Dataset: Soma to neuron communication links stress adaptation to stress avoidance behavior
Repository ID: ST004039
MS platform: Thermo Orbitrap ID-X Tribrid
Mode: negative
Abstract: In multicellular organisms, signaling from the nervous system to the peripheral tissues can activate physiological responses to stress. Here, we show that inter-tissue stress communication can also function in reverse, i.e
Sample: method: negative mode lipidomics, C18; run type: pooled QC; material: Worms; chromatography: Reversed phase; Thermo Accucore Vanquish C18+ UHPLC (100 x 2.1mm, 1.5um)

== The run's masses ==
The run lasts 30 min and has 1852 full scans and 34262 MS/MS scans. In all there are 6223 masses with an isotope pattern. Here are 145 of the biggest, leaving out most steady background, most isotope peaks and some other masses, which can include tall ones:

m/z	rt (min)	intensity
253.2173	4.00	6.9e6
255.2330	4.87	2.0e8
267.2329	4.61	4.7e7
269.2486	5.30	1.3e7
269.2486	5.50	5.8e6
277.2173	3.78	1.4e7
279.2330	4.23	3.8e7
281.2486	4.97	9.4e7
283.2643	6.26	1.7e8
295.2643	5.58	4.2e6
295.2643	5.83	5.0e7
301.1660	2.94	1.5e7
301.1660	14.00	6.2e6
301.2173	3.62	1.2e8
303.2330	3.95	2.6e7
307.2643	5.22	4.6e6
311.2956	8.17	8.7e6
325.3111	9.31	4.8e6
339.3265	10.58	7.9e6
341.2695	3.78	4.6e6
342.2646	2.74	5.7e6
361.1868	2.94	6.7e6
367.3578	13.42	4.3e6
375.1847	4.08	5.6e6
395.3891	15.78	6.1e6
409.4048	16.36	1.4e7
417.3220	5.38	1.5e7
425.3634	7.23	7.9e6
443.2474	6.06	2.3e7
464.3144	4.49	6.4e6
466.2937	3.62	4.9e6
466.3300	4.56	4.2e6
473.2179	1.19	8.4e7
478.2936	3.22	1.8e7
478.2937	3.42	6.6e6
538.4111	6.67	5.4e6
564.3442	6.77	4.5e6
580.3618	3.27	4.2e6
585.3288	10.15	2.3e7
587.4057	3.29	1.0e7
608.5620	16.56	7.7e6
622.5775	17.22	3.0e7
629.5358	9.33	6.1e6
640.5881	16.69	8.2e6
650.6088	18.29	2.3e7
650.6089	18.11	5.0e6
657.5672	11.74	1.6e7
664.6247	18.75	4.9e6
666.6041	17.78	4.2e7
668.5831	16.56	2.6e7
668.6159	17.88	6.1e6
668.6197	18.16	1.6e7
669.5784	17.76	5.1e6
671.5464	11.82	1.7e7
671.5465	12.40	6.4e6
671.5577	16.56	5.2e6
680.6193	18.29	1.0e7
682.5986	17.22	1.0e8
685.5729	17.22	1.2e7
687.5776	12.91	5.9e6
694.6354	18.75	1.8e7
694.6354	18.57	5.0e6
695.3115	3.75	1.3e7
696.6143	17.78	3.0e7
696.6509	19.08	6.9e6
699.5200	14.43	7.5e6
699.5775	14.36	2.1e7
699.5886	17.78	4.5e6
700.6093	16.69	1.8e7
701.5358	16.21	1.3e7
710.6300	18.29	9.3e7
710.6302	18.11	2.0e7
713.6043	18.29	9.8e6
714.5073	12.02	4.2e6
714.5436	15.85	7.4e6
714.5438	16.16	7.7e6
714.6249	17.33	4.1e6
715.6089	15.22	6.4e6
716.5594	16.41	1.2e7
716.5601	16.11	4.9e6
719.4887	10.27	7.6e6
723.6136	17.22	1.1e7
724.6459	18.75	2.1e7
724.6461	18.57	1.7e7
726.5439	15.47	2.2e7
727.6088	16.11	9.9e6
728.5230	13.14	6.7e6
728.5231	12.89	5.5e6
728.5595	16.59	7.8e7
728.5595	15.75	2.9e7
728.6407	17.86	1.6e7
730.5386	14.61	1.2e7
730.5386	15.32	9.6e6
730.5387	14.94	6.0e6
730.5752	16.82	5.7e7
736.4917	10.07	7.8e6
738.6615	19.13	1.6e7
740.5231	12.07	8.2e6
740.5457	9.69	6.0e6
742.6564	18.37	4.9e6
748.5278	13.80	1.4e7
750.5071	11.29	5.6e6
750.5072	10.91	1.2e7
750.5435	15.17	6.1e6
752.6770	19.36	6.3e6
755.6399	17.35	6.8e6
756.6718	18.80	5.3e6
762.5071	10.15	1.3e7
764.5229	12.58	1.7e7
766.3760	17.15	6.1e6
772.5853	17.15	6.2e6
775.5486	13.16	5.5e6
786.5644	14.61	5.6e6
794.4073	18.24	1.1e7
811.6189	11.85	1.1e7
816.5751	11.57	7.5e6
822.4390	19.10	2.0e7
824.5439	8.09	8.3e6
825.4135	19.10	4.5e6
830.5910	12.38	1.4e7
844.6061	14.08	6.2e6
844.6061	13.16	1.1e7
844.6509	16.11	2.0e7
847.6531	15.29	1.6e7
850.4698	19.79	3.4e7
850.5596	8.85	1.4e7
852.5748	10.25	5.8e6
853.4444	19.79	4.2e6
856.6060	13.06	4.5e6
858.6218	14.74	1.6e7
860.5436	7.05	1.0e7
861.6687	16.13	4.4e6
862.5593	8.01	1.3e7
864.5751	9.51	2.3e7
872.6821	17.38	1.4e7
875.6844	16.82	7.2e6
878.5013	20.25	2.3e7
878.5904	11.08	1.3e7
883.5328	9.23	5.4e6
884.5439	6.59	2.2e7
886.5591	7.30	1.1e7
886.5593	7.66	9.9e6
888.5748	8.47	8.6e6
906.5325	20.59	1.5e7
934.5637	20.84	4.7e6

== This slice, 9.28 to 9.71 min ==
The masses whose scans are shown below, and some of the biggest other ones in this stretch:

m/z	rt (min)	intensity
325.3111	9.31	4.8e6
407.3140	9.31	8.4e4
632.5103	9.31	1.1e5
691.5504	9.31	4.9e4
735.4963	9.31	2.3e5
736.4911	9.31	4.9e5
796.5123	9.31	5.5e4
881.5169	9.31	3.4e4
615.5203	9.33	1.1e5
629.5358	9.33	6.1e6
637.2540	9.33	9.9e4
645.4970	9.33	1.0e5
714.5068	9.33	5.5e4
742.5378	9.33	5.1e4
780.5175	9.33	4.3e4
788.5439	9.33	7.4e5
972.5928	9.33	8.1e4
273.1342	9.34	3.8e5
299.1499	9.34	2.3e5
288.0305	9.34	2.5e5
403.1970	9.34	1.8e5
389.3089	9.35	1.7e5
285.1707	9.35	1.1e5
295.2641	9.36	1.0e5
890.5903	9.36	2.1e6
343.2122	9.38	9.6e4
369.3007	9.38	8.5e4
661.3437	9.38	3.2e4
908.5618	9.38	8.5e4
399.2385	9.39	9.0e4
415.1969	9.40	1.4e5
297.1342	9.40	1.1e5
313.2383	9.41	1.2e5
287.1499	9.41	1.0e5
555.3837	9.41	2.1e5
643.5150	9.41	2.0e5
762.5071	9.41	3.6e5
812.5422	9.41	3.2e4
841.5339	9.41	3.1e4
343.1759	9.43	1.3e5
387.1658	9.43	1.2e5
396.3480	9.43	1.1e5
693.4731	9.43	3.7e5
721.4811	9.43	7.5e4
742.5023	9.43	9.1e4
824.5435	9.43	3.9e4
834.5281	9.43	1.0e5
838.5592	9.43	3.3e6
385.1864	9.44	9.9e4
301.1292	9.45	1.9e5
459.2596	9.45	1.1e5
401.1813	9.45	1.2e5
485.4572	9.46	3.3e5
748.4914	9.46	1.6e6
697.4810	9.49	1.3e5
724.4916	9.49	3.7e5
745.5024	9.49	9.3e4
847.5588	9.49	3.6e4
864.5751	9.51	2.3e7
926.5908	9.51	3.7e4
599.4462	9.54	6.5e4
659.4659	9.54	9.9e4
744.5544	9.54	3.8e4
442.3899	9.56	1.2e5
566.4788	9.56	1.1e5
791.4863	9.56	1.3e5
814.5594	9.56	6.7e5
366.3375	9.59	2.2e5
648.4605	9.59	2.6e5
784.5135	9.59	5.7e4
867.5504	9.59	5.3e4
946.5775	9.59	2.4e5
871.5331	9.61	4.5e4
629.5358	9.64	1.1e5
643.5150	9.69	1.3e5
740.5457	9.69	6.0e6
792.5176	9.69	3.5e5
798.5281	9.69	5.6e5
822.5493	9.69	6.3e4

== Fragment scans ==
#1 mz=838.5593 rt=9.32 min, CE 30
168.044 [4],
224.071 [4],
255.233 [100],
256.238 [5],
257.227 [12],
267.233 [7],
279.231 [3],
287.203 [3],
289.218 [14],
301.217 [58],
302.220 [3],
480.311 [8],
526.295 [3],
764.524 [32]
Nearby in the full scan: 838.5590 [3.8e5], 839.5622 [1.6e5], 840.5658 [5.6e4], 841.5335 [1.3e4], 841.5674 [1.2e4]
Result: [M+CH3COO]- of PC 16:0_20:5, C44H78NO8P (rule-based lipid annotation).
Assigned peaks:
  255.233 C16H31O2-
  257.227 C19H29-
  267.233 C17H31O2-
  289.218 C19H29O2-
  301.217 C20H29O2-
  480.311 C23H47NO7P-
  764.524 C43H75NO8P- (C3H6O2 lost)

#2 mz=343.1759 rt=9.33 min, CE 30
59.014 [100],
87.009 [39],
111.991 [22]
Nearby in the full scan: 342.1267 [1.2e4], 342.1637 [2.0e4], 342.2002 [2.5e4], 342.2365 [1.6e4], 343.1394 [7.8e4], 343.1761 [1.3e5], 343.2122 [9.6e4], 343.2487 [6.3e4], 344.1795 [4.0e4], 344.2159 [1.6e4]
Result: The ion is C17H27O7-. (p = 0.95).
Assigned peaks:
  59.014 C2H3O2-
  87.009 C3H3O3-

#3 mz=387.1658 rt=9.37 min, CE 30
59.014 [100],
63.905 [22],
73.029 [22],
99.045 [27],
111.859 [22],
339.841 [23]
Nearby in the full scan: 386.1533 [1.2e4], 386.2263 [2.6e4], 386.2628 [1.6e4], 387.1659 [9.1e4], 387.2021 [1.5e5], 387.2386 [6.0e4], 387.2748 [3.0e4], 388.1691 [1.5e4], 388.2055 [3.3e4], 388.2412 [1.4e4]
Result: The ion is C18H27O9-. (p = 0.98).
Assigned peaks:
  59.014 C2H3O2-
  73.029 C3H5O2-
  99.045 C5H7O2-

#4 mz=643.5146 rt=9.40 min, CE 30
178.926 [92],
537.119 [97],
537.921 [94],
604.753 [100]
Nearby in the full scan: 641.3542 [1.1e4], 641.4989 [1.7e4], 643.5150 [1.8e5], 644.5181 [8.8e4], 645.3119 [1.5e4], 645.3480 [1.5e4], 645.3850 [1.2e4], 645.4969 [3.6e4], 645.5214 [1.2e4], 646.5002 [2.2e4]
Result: Likely inorganic or metal-containing ion. (p = 0.65)

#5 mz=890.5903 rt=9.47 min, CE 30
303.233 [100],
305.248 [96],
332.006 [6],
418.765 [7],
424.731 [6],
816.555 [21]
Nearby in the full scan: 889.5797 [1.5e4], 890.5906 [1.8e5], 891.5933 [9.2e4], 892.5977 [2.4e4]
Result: Lipid: PC 20:3_20:4 (C48H82NO8P, [M+CH3COO]-). Chain lengths come from the fragments; sn-positions and double-bond positions are open.
Assigned peaks:
  303.233 C20H31O2-
  305.248 C20H33O2-
  816.555 C47H79NO8P- (C3H6O2 lost)

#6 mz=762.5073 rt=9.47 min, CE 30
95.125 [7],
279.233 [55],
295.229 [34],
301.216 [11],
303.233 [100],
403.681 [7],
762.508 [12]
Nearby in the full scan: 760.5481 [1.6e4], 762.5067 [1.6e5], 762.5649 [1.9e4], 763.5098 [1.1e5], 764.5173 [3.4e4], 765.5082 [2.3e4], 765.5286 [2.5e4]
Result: Likely formula C43H74NO8P ([M-H]-, ion C43H73NO8P-). (p = 0.97). Likely class: Glycerophospholipids.
Assigned peaks:
  279.233 C18H31O2-
  295.229 C18H31O3-
  301.216 C20H29O2-
  303.233 C20H31O2-
  762.508 precursor

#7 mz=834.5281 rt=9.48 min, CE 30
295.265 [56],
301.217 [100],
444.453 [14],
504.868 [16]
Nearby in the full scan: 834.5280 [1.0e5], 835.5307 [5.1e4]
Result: The ion is C46H77NO10P-. (p = 0.90).
Assigned peaks:
  295.265 C19H35O2-
  301.217 C20H29O2-

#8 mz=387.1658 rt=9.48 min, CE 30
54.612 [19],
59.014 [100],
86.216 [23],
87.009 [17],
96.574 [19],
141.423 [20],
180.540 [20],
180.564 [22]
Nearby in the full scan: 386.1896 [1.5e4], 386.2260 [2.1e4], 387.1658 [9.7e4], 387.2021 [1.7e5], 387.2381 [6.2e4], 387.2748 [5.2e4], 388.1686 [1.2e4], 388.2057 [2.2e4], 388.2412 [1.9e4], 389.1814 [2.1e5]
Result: Best ion formula, uncertain: C18H27O9-. The spectrum may be mixed.

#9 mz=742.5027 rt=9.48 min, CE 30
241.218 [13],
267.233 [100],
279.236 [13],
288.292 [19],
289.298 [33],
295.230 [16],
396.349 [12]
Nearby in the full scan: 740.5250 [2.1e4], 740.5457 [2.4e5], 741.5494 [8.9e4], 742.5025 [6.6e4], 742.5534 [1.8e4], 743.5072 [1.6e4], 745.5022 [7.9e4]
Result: Best ion formula, uncertain: C40H73NO9P-.
Assigned peaks:
  241.218 C15H29O2-
  267.233 C17H31O2-
  295.230 C21H29N-•
  396.349 C24H46NO3-

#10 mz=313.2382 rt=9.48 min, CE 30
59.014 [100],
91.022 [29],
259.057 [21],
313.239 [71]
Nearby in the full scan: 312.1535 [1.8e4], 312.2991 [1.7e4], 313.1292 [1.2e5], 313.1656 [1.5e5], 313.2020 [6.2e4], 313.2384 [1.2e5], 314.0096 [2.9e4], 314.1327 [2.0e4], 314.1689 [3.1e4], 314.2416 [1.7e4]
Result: The ion is C18H33O4-. (p = 0.96).
Assigned peaks:
  59.014 C2H3O2-
  313.239 precursor

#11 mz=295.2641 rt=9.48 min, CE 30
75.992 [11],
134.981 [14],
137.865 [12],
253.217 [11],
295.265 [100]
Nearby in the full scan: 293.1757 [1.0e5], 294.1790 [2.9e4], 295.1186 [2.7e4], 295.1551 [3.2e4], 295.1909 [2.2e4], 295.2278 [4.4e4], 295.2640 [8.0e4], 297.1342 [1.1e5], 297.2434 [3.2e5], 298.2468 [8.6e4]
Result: The ion is C19H35O2-. A better scan would help confirm this. The spectrum may be mixed.

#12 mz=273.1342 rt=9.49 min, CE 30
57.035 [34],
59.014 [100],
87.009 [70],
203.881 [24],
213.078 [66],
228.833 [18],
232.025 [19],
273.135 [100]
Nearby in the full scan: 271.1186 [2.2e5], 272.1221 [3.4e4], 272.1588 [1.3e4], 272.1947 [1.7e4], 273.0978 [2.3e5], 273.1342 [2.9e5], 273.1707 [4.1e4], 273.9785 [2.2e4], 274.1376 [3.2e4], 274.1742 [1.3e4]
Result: The ion is C13H21O6-. (p = 1.00).
Assigned peaks:
  57.035 C3H5O-
  59.014 C2H3O2-
  87.009 C3H3O3-
  273.135 precursor

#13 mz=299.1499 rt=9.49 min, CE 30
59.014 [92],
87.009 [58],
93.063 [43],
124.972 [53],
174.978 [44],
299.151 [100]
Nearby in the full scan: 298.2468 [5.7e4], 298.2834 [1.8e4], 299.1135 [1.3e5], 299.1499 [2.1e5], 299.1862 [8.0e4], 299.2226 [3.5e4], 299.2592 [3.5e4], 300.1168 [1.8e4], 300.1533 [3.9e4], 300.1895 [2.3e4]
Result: The ion is C15H23O6-. A better scan would help confirm this. (p = 0.96) The spectrum may be mixed.
Assigned peaks:
  59.014 C2H3O2-
  87.009 C3H3O3-
  299.151 precursor

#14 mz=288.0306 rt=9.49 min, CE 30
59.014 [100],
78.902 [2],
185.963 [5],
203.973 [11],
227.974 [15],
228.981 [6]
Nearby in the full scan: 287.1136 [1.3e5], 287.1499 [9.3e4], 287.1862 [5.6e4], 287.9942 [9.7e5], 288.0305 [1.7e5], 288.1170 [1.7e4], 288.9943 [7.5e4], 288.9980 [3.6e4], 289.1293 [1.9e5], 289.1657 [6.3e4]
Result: Ranked ion formulas (unconfirmed): C11H12Cl2N3O2- 0.65. The first would be C11H13Cl2N3O2 as [M-H]-. Assuming C11H12Cl2N3O2-: assigned ions: 227.974 C8H4Cl2N3O-, 203.973 C6H4Cl2N3O-, 185.963 C6H2Cl2N3-, 59.014 C2H3O2-. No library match. The spectrum may be mixed.

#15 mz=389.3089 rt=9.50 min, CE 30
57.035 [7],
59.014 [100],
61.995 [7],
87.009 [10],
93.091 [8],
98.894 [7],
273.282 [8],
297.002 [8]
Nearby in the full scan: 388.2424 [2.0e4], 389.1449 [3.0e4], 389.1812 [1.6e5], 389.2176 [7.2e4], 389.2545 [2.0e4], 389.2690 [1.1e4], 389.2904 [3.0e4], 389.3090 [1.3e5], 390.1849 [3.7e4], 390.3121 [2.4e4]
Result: Ranked ion formulas (unconfirmed): C22H45O3S- 0.31. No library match. The spectrum may be mixed.

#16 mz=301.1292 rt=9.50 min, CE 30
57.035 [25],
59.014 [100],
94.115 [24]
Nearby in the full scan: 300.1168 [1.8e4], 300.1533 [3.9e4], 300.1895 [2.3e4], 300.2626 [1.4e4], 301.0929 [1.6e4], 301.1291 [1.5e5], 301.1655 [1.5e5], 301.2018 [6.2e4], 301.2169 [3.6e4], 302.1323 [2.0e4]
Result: The ion is C14H21O7-. (p = 0.91).
Assigned peaks:
  57.035 C3H5O-
  59.014 C2H3O2-

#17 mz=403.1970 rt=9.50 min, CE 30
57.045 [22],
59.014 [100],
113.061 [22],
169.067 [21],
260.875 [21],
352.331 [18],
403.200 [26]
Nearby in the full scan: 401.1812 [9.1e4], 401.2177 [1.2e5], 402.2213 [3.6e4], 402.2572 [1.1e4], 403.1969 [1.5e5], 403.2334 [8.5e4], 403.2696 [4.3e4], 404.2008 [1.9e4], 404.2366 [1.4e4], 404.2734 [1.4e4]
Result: Best ion formula, uncertain: C19H31O9-. A better scan would help confirm this. (p = 0.86).
Assigned peaks:
  59.014 C2H3O2-
  113.061 C6H9O2-
  169.067 C12H9O-
  403.200 precursor

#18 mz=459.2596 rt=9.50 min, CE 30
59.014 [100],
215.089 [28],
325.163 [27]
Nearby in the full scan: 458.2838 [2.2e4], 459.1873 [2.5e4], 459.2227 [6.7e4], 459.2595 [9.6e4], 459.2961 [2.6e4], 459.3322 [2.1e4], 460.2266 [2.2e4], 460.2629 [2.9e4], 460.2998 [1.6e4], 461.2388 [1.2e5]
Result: Best ion formula, uncertain: C23H39O9-. A better scan would help confirm this. (p = 0.77) The spectrum may be mixed.
Assigned peaks:
  59.014 C2H3O2-

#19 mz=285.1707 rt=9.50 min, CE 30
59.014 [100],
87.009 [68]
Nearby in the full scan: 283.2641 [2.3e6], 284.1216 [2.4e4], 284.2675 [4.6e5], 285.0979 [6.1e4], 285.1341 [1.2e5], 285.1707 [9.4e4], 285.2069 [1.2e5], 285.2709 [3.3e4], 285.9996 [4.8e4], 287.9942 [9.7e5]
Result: The ion is C15H25O5-. (p = 0.93).
Assigned peaks:
  59.014 C2H3O2-
  87.009 C3H3O3-

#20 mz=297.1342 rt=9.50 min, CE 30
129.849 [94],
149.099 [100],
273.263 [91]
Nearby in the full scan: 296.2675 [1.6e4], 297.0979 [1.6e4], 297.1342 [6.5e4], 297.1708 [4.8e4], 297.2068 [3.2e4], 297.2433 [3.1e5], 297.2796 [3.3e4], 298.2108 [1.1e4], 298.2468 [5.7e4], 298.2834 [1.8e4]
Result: Best ion formula, uncertain: C15H21O6-. A better scan would help confirm this. The spectrum may be mixed.

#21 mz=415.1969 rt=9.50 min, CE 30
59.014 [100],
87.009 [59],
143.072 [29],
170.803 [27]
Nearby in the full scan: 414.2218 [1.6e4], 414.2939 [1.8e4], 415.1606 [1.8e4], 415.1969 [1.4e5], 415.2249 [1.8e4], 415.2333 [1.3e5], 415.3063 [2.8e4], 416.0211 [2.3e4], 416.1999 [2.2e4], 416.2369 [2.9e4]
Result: Best ion formula, uncertain: C20H31O9-. (p = 0.71) The spectrum may be mixed.
Assigned peaks:
  59.014 C2H3O2-
  87.009 C3H3O3-
  143.072 C7H11O3-

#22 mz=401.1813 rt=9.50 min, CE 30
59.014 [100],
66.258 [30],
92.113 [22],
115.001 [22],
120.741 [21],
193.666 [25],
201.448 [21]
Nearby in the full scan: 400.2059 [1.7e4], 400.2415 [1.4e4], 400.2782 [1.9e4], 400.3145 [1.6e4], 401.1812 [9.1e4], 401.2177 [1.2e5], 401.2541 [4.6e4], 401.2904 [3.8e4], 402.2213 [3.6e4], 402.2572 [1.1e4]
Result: Best ion formula, uncertain: C19H29O9-. Some main peaks are unassigned, so the spectrum may be mixed. The spectrum may be mixed.

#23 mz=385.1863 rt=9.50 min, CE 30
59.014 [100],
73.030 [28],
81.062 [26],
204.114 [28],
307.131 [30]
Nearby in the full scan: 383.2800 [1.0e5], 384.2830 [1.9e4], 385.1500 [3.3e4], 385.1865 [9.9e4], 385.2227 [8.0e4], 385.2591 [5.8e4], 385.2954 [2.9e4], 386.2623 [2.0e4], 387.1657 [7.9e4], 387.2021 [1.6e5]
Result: Best ion formula, uncertain: C19H29O8-. (p = 0.85) The spectrum may be mixed.
Assigned peaks:
  59.014 C2H3O2-
  73.030 C3H5O2-

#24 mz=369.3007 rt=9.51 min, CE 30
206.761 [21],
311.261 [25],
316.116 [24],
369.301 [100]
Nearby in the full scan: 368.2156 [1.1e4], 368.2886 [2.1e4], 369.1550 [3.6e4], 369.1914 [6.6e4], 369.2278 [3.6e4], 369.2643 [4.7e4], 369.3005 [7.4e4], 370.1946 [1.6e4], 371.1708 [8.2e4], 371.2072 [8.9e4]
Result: The ion is C22H41O4-. A better scan would help confirm this. The spectrum may be mixed.

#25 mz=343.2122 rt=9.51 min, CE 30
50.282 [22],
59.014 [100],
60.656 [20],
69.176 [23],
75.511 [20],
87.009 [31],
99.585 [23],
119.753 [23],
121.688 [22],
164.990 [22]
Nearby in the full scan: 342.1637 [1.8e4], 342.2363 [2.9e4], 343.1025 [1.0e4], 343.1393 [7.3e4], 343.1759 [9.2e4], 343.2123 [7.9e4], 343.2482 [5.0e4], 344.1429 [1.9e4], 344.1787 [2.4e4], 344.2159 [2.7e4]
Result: The ion is C18H31O6-. Some main peaks are unassigned, so the spectrum may be mixed. The spectrum may be mixed.

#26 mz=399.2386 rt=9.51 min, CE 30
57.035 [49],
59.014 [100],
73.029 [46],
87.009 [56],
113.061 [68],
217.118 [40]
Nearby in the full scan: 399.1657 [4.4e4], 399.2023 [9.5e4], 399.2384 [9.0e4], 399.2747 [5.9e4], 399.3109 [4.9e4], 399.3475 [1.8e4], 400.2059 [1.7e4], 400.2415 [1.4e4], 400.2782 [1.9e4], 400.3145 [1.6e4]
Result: Best ion formula, uncertain: C21H35O7-. (p = 0.50) The spectrum may be mixed.
Assigned peaks:
  57.035 C3H5O-
  59.014 C2H3O2-
  73.029 C3H5O2-
  87.009 C3H3O3-
  113.061 C6H9O2-

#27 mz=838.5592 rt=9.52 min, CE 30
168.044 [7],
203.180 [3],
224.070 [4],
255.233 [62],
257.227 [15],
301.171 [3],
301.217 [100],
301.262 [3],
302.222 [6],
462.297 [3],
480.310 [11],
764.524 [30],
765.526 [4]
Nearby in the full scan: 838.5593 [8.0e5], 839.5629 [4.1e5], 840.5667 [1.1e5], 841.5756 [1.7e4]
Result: [M+CH3COO]- of PC 16:0_20:5, C44H78NO8P (rule-based lipid annotation).
Assigned peaks:
  168.044 C4H11NO4P-
  224.070 C7H15NO5P-
  255.233 C16H31O2-
  257.227 C19H29-
  301.217 C20H29O2-
  480.310 C23H47NO7P-
  764.524 C43H75NO8P- (C3H6O2 lost)

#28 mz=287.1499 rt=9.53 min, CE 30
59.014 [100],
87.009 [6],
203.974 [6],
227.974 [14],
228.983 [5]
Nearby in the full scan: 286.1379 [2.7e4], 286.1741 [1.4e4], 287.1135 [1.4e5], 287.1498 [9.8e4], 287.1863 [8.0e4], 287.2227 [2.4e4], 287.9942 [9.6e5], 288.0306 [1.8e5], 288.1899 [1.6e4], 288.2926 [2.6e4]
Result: Best ion formula, uncertain: C14H23O6-. (p = 0.57) The spectrum may be mixed.
Assigned peaks:
  59.014 C2H3O2-
  87.009 C3H3O3-

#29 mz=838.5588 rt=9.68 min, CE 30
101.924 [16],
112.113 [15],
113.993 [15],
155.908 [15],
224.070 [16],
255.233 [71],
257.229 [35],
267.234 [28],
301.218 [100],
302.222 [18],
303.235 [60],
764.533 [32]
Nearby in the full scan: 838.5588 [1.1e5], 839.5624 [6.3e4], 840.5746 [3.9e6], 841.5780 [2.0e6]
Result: The ion is C46H81NO10P-. (p = 1.00). Likely class: Glycerophospholipids.
Assigned peaks:
  112.113 C7H14N-
  224.070 C7H15NO5P-
  255.233 C16H31O2-
  267.234 C17H31O2-
  301.218 C20H29O2-

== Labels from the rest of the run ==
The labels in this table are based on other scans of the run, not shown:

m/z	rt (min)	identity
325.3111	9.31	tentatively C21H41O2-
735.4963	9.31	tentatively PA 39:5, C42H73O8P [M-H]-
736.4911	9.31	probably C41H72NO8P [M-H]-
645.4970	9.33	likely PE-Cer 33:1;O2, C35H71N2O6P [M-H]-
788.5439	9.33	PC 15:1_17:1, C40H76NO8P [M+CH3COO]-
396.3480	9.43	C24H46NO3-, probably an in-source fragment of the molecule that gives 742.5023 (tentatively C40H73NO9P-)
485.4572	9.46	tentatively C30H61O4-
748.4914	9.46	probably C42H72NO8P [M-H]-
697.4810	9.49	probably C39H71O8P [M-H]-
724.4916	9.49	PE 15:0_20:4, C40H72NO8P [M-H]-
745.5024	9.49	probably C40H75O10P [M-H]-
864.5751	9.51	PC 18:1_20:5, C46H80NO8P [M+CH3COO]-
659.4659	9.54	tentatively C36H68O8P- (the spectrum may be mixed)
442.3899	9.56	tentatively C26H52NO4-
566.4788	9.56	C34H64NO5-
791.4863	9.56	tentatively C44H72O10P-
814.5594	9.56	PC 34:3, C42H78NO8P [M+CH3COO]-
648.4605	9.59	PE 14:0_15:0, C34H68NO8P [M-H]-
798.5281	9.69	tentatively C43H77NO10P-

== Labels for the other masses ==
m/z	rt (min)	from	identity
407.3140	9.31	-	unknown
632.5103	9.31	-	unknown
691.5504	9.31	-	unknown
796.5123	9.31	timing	probably [M-H+HCOONa]- of the molecule that gives 788.5439 (PC 15:1_17:1)
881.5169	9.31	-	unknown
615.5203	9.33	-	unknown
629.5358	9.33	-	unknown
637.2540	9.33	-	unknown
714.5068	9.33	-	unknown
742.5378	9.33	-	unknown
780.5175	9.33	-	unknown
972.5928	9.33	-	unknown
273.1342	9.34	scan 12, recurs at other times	C13H21O6- (perhaps background, or a peak's tail)
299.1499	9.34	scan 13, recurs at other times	probably C15H23O6- (the spectrum may be mixed) (perhaps background, or a peak's tail)
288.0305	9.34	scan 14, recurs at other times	unknown (perhaps background, or a peak's tail)
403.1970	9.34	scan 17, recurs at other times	tentatively C19H31O9- (perhaps background, or a peak's tail)
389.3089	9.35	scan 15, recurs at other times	unknown (perhaps background, or a peak's tail)
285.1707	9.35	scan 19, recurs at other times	C15H25O5- (perhaps background, or a peak's tail)
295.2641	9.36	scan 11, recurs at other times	probably C19H35O2- (the spectrum may be mixed) (perhaps background, or a peak's tail)
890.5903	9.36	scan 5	PC 20:3_20:4, C48H82NO8P [M+CH3COO]-
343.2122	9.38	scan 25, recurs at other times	probably C18H31O6- (the spectrum may be mixed) (perhaps background, or a peak's tail)
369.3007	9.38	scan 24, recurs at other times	probably C22H41O4- (the spectrum may be mixed) (perhaps background, or a peak's tail)
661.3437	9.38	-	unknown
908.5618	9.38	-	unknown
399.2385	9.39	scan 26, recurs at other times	tentatively C21H35O7- (the spectrum may be mixed) (perhaps background, or a peak's tail)
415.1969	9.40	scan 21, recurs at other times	tentatively C20H31O9- (the spectrum may be mixed) (perhaps background, or a peak's tail)
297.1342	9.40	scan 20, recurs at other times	tentatively C15H21O6- (the spectrum may be mixed) (perhaps background, or a peak's tail)
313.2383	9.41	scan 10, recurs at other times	C18H33O4- (perhaps background, or a peak's tail)
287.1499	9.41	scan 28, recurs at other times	tentatively C14H23O6- (the spectrum may be mixed) (perhaps background, or a peak's tail)
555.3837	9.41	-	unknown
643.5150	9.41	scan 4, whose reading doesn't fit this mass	unknown
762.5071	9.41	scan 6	probably C43H74NO8P [M-H]-
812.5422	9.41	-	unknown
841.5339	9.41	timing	probably [M+NO3]- of the molecule that gives 838.5592 (PC 16:0_20:5)
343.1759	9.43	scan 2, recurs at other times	C17H27O7- (perhaps background, or a peak's tail)
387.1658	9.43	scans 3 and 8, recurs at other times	C18H27O9- (perhaps background, or a peak's tail)
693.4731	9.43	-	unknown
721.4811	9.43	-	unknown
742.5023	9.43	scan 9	tentatively C40H73NO9P-
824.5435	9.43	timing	probably [M+HCOO]- of the molecule that gives 838.5592 (PC 16:0_20:5)
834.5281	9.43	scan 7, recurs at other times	C46H77NO10P- (perhaps background, or a peak's tail)
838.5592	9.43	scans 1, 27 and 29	PC 16:0_20:5, C44H78NO8P [M+CH3COO]-
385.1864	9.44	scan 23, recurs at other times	tentatively C19H29O8- (the spectrum may be mixed) (perhaps background, or a peak's tail)
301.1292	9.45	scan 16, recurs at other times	C14H21O7- (perhaps background, or a peak's tail)
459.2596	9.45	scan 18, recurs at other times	tentatively C23H39O9- (the spectrum may be mixed) (perhaps background, or a peak's tail)
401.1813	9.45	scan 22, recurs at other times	tentatively C19H29O9- (the spectrum may be mixed) (perhaps background, or a peak's tail)
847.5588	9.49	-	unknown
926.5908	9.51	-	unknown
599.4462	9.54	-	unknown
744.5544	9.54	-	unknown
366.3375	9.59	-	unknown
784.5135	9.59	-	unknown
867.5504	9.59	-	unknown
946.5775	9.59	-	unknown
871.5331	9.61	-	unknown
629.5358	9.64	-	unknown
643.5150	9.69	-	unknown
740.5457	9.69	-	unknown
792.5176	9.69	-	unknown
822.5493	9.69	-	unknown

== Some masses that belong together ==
- At 9.33 min, 2 masses probably come from one molecule, PC 15:1_17:1 (C40H76NO8P): 788.5439 [M+CH3COO]- and 796.5123 [M-H+HCOONa]-.
- At 9.43 min, 3 masses probably come from one molecule, PC 16:0_20:5 (C44H78NO8P): 838.5592 [M+CH3COO]-, 824.5435 [M+HCOO]- and 841.5339 [M+NO3]-.